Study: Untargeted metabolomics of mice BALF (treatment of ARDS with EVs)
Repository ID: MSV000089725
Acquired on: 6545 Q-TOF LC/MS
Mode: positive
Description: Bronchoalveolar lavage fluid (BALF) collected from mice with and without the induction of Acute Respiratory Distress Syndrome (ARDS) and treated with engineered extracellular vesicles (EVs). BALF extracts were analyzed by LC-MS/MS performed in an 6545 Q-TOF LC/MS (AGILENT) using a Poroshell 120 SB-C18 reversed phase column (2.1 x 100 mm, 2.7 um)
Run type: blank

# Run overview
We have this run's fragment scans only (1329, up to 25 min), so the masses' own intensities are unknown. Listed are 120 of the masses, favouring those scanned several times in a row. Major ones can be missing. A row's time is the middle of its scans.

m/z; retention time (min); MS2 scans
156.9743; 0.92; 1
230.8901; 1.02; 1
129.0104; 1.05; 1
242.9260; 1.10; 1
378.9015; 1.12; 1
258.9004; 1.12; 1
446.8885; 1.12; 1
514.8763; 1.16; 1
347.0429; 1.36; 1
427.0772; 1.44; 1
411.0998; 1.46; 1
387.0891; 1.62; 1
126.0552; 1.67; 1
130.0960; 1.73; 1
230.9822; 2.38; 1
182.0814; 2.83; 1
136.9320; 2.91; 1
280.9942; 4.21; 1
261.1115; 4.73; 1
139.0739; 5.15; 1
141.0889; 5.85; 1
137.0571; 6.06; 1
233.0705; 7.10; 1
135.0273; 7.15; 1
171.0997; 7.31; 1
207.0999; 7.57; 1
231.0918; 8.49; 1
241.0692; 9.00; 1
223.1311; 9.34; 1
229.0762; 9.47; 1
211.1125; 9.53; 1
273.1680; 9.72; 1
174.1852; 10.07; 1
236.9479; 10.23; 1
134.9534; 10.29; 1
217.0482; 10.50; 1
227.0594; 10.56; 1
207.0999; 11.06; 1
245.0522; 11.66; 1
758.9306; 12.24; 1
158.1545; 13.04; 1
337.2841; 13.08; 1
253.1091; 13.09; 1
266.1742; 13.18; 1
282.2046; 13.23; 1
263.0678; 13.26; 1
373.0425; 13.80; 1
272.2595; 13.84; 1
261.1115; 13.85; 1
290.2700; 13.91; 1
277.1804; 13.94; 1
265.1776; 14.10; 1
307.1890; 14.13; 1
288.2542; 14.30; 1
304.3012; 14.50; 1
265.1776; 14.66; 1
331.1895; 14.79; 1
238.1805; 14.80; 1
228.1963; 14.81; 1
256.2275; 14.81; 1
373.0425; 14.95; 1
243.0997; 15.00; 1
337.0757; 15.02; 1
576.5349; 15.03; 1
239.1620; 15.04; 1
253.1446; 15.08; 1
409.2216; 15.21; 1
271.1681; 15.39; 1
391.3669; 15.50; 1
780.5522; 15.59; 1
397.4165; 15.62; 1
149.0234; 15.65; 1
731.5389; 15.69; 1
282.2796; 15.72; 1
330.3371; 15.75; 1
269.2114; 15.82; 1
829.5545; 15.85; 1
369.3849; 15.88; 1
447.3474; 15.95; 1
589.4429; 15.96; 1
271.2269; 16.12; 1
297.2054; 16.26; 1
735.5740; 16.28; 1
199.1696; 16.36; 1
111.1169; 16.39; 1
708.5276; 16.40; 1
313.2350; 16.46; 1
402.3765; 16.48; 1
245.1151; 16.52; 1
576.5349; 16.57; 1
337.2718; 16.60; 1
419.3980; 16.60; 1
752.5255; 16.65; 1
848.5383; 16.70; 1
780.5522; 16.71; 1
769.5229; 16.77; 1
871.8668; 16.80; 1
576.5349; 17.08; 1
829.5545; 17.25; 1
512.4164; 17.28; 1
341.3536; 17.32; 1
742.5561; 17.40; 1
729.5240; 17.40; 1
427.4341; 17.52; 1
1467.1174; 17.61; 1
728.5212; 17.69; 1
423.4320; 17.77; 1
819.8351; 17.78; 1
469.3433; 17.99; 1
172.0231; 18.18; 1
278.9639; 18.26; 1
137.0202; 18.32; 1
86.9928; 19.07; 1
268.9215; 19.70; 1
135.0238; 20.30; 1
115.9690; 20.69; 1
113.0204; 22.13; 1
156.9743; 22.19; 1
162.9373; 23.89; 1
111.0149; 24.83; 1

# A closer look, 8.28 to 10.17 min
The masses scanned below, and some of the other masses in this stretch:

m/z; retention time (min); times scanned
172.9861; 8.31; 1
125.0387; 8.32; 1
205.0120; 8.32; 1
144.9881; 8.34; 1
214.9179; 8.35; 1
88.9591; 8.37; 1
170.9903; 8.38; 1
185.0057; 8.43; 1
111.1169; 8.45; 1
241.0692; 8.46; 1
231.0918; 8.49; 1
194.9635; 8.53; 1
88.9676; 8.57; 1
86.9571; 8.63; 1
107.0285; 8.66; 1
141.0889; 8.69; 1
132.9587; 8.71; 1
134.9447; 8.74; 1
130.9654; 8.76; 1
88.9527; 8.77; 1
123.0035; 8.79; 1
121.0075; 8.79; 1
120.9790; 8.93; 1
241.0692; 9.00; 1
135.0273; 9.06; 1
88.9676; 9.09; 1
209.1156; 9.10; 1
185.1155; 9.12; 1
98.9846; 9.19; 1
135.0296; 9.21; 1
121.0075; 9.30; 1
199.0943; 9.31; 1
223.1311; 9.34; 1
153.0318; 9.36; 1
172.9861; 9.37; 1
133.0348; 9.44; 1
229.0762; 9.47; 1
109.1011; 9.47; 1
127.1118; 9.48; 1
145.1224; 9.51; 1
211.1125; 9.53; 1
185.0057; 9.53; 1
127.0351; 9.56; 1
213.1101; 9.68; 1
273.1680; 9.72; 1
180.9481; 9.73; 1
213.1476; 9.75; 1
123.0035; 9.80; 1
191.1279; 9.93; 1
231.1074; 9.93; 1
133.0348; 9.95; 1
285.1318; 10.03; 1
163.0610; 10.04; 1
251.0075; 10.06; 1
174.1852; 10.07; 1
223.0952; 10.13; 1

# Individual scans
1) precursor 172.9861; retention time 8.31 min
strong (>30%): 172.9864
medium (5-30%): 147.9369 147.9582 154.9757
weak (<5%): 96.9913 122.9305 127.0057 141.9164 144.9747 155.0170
Likely inorganic or metal-containing ion. This scan alone may not settle the call.

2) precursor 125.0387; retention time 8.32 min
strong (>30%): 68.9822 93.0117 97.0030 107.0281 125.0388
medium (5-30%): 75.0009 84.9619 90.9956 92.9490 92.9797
Probably not a sample metabolite as such: aluminium adduct ion, AlC2H10O4+.

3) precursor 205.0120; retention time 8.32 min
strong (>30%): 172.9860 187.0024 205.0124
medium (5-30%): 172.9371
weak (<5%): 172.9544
Tentative composition C3H10O8P+. This ion alone may not settle the call.

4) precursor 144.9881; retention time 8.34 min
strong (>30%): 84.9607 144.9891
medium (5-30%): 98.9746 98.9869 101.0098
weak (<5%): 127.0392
Likely inorganic or metal-containing ion.

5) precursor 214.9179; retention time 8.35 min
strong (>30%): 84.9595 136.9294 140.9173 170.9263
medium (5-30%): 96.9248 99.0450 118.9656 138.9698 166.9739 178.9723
Likely inorganic or metal-containing ion.

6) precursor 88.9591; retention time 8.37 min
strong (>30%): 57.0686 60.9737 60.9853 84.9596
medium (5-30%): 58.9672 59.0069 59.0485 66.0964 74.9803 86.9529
Likely inorganic or metal-containing ion.

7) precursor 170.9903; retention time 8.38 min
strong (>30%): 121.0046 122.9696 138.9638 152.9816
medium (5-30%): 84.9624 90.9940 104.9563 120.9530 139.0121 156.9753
Likely inorganic or metal-containing ion.

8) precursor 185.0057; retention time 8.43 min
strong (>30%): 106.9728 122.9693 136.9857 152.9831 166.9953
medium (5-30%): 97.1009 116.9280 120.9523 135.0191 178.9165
Likely inorganic or metal-containing ion.

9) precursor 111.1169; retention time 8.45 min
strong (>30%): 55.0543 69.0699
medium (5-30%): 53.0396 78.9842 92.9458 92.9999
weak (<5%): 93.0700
The ion is C8H15+.
Peaks: m/z 53.0396 C4H5+ loss of C4H10; m/z 55.0543 C4H7+ loss of C4H8; m/z 69.0699 C5H9+ loss of C3H6

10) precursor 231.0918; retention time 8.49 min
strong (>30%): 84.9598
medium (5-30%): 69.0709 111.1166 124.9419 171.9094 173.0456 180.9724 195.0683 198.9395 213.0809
Mass differences fit H2O to 213.0809.

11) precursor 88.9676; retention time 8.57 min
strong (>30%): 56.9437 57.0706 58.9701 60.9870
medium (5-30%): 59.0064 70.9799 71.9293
Likely inorganic or metal-containing ion.

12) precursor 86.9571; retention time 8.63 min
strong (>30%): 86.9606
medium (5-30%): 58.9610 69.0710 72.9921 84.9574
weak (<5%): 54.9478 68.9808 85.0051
Likely inorganic or metal-containing ion. This scan alone may not settle the call.

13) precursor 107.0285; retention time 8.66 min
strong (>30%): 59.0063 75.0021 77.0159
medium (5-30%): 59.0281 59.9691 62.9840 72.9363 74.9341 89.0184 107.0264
Mass differences fit H2O to 89.0184, CH4O to 75.0021.

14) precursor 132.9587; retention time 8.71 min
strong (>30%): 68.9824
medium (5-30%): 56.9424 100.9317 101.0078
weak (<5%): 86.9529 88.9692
Likely inorganic or metal-containing ion.

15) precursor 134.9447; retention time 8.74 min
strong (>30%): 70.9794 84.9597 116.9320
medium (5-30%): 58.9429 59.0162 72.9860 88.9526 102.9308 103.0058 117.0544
Likely inorganic or metal-containing ion.

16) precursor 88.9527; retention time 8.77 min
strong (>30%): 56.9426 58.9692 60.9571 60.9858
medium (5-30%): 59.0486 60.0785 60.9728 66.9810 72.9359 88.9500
Likely inorganic or metal-containing ion. This scan alone may not settle the call.

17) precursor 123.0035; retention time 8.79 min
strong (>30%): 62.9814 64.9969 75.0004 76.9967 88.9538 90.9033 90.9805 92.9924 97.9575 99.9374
Likely inorganic or metal-containing ion. This scan alone may not settle the call.

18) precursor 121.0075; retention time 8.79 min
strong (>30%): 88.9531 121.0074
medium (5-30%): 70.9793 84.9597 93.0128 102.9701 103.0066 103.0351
Likely inorganic or metal-containing ion.

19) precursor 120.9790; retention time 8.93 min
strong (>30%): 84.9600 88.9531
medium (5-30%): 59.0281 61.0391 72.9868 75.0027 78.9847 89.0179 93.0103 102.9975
Mass differences fit CH4O to 88.9531.

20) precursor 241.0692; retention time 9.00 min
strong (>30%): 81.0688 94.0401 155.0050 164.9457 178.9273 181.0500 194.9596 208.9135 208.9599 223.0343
Tentative composition C9H14NaO6+. Much of the strong signal is not assigned to this ion.

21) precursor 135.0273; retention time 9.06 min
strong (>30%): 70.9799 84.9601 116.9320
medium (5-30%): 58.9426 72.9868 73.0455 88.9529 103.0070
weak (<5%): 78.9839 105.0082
Likely inorganic or metal-containing ion.

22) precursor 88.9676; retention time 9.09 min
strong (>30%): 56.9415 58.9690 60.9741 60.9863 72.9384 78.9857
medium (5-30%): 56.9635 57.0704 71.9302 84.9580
Likely inorganic or metal-containing ion.

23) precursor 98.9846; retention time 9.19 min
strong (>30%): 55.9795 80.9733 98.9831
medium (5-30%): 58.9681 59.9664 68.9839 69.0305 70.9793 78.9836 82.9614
Likely inorganic or metal-containing ion. This scan alone may not settle the call.

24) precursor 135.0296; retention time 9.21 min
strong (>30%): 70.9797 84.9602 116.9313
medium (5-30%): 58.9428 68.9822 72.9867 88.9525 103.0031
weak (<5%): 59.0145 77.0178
Likely inorganic or metal-containing ion.

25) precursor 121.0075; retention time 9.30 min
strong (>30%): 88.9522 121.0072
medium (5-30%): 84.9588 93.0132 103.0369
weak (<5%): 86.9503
Likely inorganic or metal-containing ion. This scan alone may not settle the call.

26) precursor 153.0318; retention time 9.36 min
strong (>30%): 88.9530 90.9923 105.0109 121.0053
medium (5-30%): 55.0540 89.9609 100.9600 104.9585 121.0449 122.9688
Tentative composition C4H10O4P+. Much of the strong signal is not assigned to this ion.

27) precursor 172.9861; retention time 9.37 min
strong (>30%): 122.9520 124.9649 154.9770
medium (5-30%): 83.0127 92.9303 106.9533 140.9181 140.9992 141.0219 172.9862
Likely inorganic or metal-containing ion.

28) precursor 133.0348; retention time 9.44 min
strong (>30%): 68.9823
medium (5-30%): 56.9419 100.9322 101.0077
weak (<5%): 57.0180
Probably not a sample metabolite as such: magnesium adduct ion, MgC3H9O4+.

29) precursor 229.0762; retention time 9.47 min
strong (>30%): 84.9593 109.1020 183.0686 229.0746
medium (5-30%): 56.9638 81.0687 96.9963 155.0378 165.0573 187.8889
Probably not a sample metabolite as such: calcium adduct ion, CaC9H17O4+.

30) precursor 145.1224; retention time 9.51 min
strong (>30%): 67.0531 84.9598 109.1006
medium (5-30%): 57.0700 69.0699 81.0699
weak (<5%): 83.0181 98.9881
Tentative composition C8H17O2+. This ion alone may not settle the call.
Peaks: m/z 57.0700 C4H9+ loss of C4H8O2; m/z 67.0531 C5H7+; m/z 69.0699 C5H9+ loss of C3H8O2; m/z 81.0699 C6H9+; m/z 109.1006 C8H13+ loss of 2 H2O

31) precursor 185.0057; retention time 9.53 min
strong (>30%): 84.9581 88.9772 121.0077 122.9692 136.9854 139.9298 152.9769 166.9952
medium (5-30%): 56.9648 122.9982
Mass differences fit H2O to 166.9952.

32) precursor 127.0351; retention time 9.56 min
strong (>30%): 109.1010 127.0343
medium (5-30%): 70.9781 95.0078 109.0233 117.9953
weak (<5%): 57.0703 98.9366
Mass differences fit H2O to 109.0233, CH4O to 95.0078.

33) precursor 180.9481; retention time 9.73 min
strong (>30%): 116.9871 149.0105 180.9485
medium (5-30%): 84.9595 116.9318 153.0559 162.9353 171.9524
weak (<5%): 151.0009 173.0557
Likely inorganic or metal-containing ion.

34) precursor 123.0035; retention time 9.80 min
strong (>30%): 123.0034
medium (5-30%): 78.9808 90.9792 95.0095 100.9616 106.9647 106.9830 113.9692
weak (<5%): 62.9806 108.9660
Likely inorganic or metal-containing ion. This scan alone may not settle the call.

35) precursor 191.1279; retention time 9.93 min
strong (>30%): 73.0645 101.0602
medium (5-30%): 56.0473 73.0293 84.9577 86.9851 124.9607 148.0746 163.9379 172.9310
C9H19O4+; most likely C9H18O4 as [M+H]+. No structure assigned.
Peaks: m/z 73.0293 C3H5O2+ loss of C6H14O2; m/z 73.0645 C4H9O+ loss of C5H10O3; m/z 101.0602 C5H9O2+ loss of C4H10O2

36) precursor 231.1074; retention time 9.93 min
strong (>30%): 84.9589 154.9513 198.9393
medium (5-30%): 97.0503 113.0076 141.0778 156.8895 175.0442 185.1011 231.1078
Mass differences fit CH2O2 to 185.1011, C4H8 to 175.0442.

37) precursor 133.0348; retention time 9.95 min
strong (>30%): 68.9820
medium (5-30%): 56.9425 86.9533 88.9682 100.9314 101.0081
Probably not a sample metabolite as such: magnesium adduct ion, MgC3H9O4+.

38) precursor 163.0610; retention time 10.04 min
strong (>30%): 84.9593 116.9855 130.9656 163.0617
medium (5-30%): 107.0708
Tentative composition C6H11O5+. This scan alone may not settle the call. Much of the strong signal is not assigned to this ion.

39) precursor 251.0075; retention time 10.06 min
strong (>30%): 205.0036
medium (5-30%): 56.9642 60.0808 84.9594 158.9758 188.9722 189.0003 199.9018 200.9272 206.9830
Not annotated.

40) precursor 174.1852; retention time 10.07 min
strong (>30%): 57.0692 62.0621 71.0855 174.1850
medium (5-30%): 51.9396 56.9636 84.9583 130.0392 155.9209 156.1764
Tentative composition C10H24NO+.

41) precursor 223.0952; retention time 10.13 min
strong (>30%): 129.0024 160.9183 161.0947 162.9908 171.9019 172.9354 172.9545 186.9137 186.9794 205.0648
Tentative composition C10H16NaO4+. This scan alone may not settle the call. Much of the strong signal is not assigned to this ion.

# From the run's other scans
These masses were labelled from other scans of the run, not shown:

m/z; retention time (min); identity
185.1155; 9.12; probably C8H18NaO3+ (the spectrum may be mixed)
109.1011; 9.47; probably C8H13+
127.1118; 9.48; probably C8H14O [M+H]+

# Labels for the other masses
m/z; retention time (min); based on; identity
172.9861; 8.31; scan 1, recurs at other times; probably an inorganic or metal-containing ion (perhaps background, or a peak's tail)
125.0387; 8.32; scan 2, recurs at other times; probably an aluminium adduct ion (perhaps background, or a peak's tail)
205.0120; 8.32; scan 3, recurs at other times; tentatively C3H10O8P+ (perhaps background, or a peak's tail)
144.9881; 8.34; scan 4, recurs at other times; probably an inorganic or metal-containing ion (perhaps background, or a peak's tail)
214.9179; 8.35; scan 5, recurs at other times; probably an inorganic or metal-containing ion (perhaps background, or a peak's tail)
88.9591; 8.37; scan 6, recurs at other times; probably an inorganic or metal-containing ion (perhaps background, or a peak's tail)
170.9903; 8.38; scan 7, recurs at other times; probably an inorganic or metal-containing ion (perhaps background, or a peak's tail)
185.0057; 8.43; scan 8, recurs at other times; probably an inorganic or metal-containing ion (perhaps background, or a peak's tail)
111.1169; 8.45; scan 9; C8H15+
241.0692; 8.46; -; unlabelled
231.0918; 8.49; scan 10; unlabelled
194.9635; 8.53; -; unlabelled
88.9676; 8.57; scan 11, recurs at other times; probably an inorganic or metal-containing ion (perhaps background, or a peak's tail)
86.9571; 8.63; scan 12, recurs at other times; probably an inorganic or metal-containing ion (perhaps background, or a peak's tail)
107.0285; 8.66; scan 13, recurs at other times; unlabelled (perhaps background, or a peak's tail)
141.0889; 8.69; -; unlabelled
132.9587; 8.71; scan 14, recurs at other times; probably an inorganic or metal-containing ion (perhaps background, or a peak's tail)
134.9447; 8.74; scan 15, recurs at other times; probably an inorganic or metal-containing ion (perhaps background, or a peak's tail)
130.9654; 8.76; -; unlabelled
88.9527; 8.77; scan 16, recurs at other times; probably an inorganic or metal-containing ion (perhaps background, or a peak's tail)
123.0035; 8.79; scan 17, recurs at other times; probably an inorganic or metal-containing ion (perhaps background, or a peak's tail)
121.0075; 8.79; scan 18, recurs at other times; probably an inorganic or metal-containing ion (perhaps background, or a peak's tail)
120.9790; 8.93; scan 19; unlabelled
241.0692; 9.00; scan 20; tentatively C9H14NaO6+ (the spectrum may be mixed)
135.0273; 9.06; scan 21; probably an inorganic or metal-containing ion
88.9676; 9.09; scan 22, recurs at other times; probably an inorganic or metal-containing ion (perhaps background, or a peak's tail)
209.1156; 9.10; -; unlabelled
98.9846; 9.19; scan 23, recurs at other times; probably an inorganic or metal-containing ion (perhaps background, or a peak's tail)
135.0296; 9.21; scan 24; probably an inorganic or metal-containing ion
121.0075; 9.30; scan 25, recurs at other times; probably an inorganic or metal-containing ion (perhaps background, or a peak's tail)
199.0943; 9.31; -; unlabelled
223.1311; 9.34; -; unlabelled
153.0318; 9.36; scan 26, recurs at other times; tentatively C4H10O4P+ (the spectrum may be mixed) (perhaps background, or a peak's tail)
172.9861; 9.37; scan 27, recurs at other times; probably an inorganic or metal-containing ion (perhaps background, or a peak's tail)
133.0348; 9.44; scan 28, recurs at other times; probably a magnesium adduct ion (perhaps background, or a peak's tail)
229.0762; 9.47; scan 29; probably a calcium adduct ion
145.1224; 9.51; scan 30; tentatively C8H17O2+
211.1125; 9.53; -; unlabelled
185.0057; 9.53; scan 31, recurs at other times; unlabelled (perhaps background, or a peak's tail)
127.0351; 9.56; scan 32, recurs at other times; unlabelled (perhaps background, or a peak's tail)
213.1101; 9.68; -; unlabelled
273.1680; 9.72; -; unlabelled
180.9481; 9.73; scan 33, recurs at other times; probably an inorganic or metal-containing ion (perhaps background, or a peak's tail)
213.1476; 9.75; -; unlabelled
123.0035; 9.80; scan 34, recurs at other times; probably an inorganic or metal-containing ion (perhaps background, or a peak's tail)
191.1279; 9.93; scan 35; probably C9H18O4 [M+H]+
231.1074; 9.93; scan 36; unlabelled
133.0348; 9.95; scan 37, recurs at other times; probably a magnesium adduct ion (perhaps background, or a peak's tail)
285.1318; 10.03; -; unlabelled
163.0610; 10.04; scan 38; tentatively C6H11O5+ (the spectrum may be mixed)
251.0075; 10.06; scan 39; unlabelled
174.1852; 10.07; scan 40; tentatively C10H24NO+
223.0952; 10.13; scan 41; tentatively C10H16NaO4+ (the spectrum may be mixed)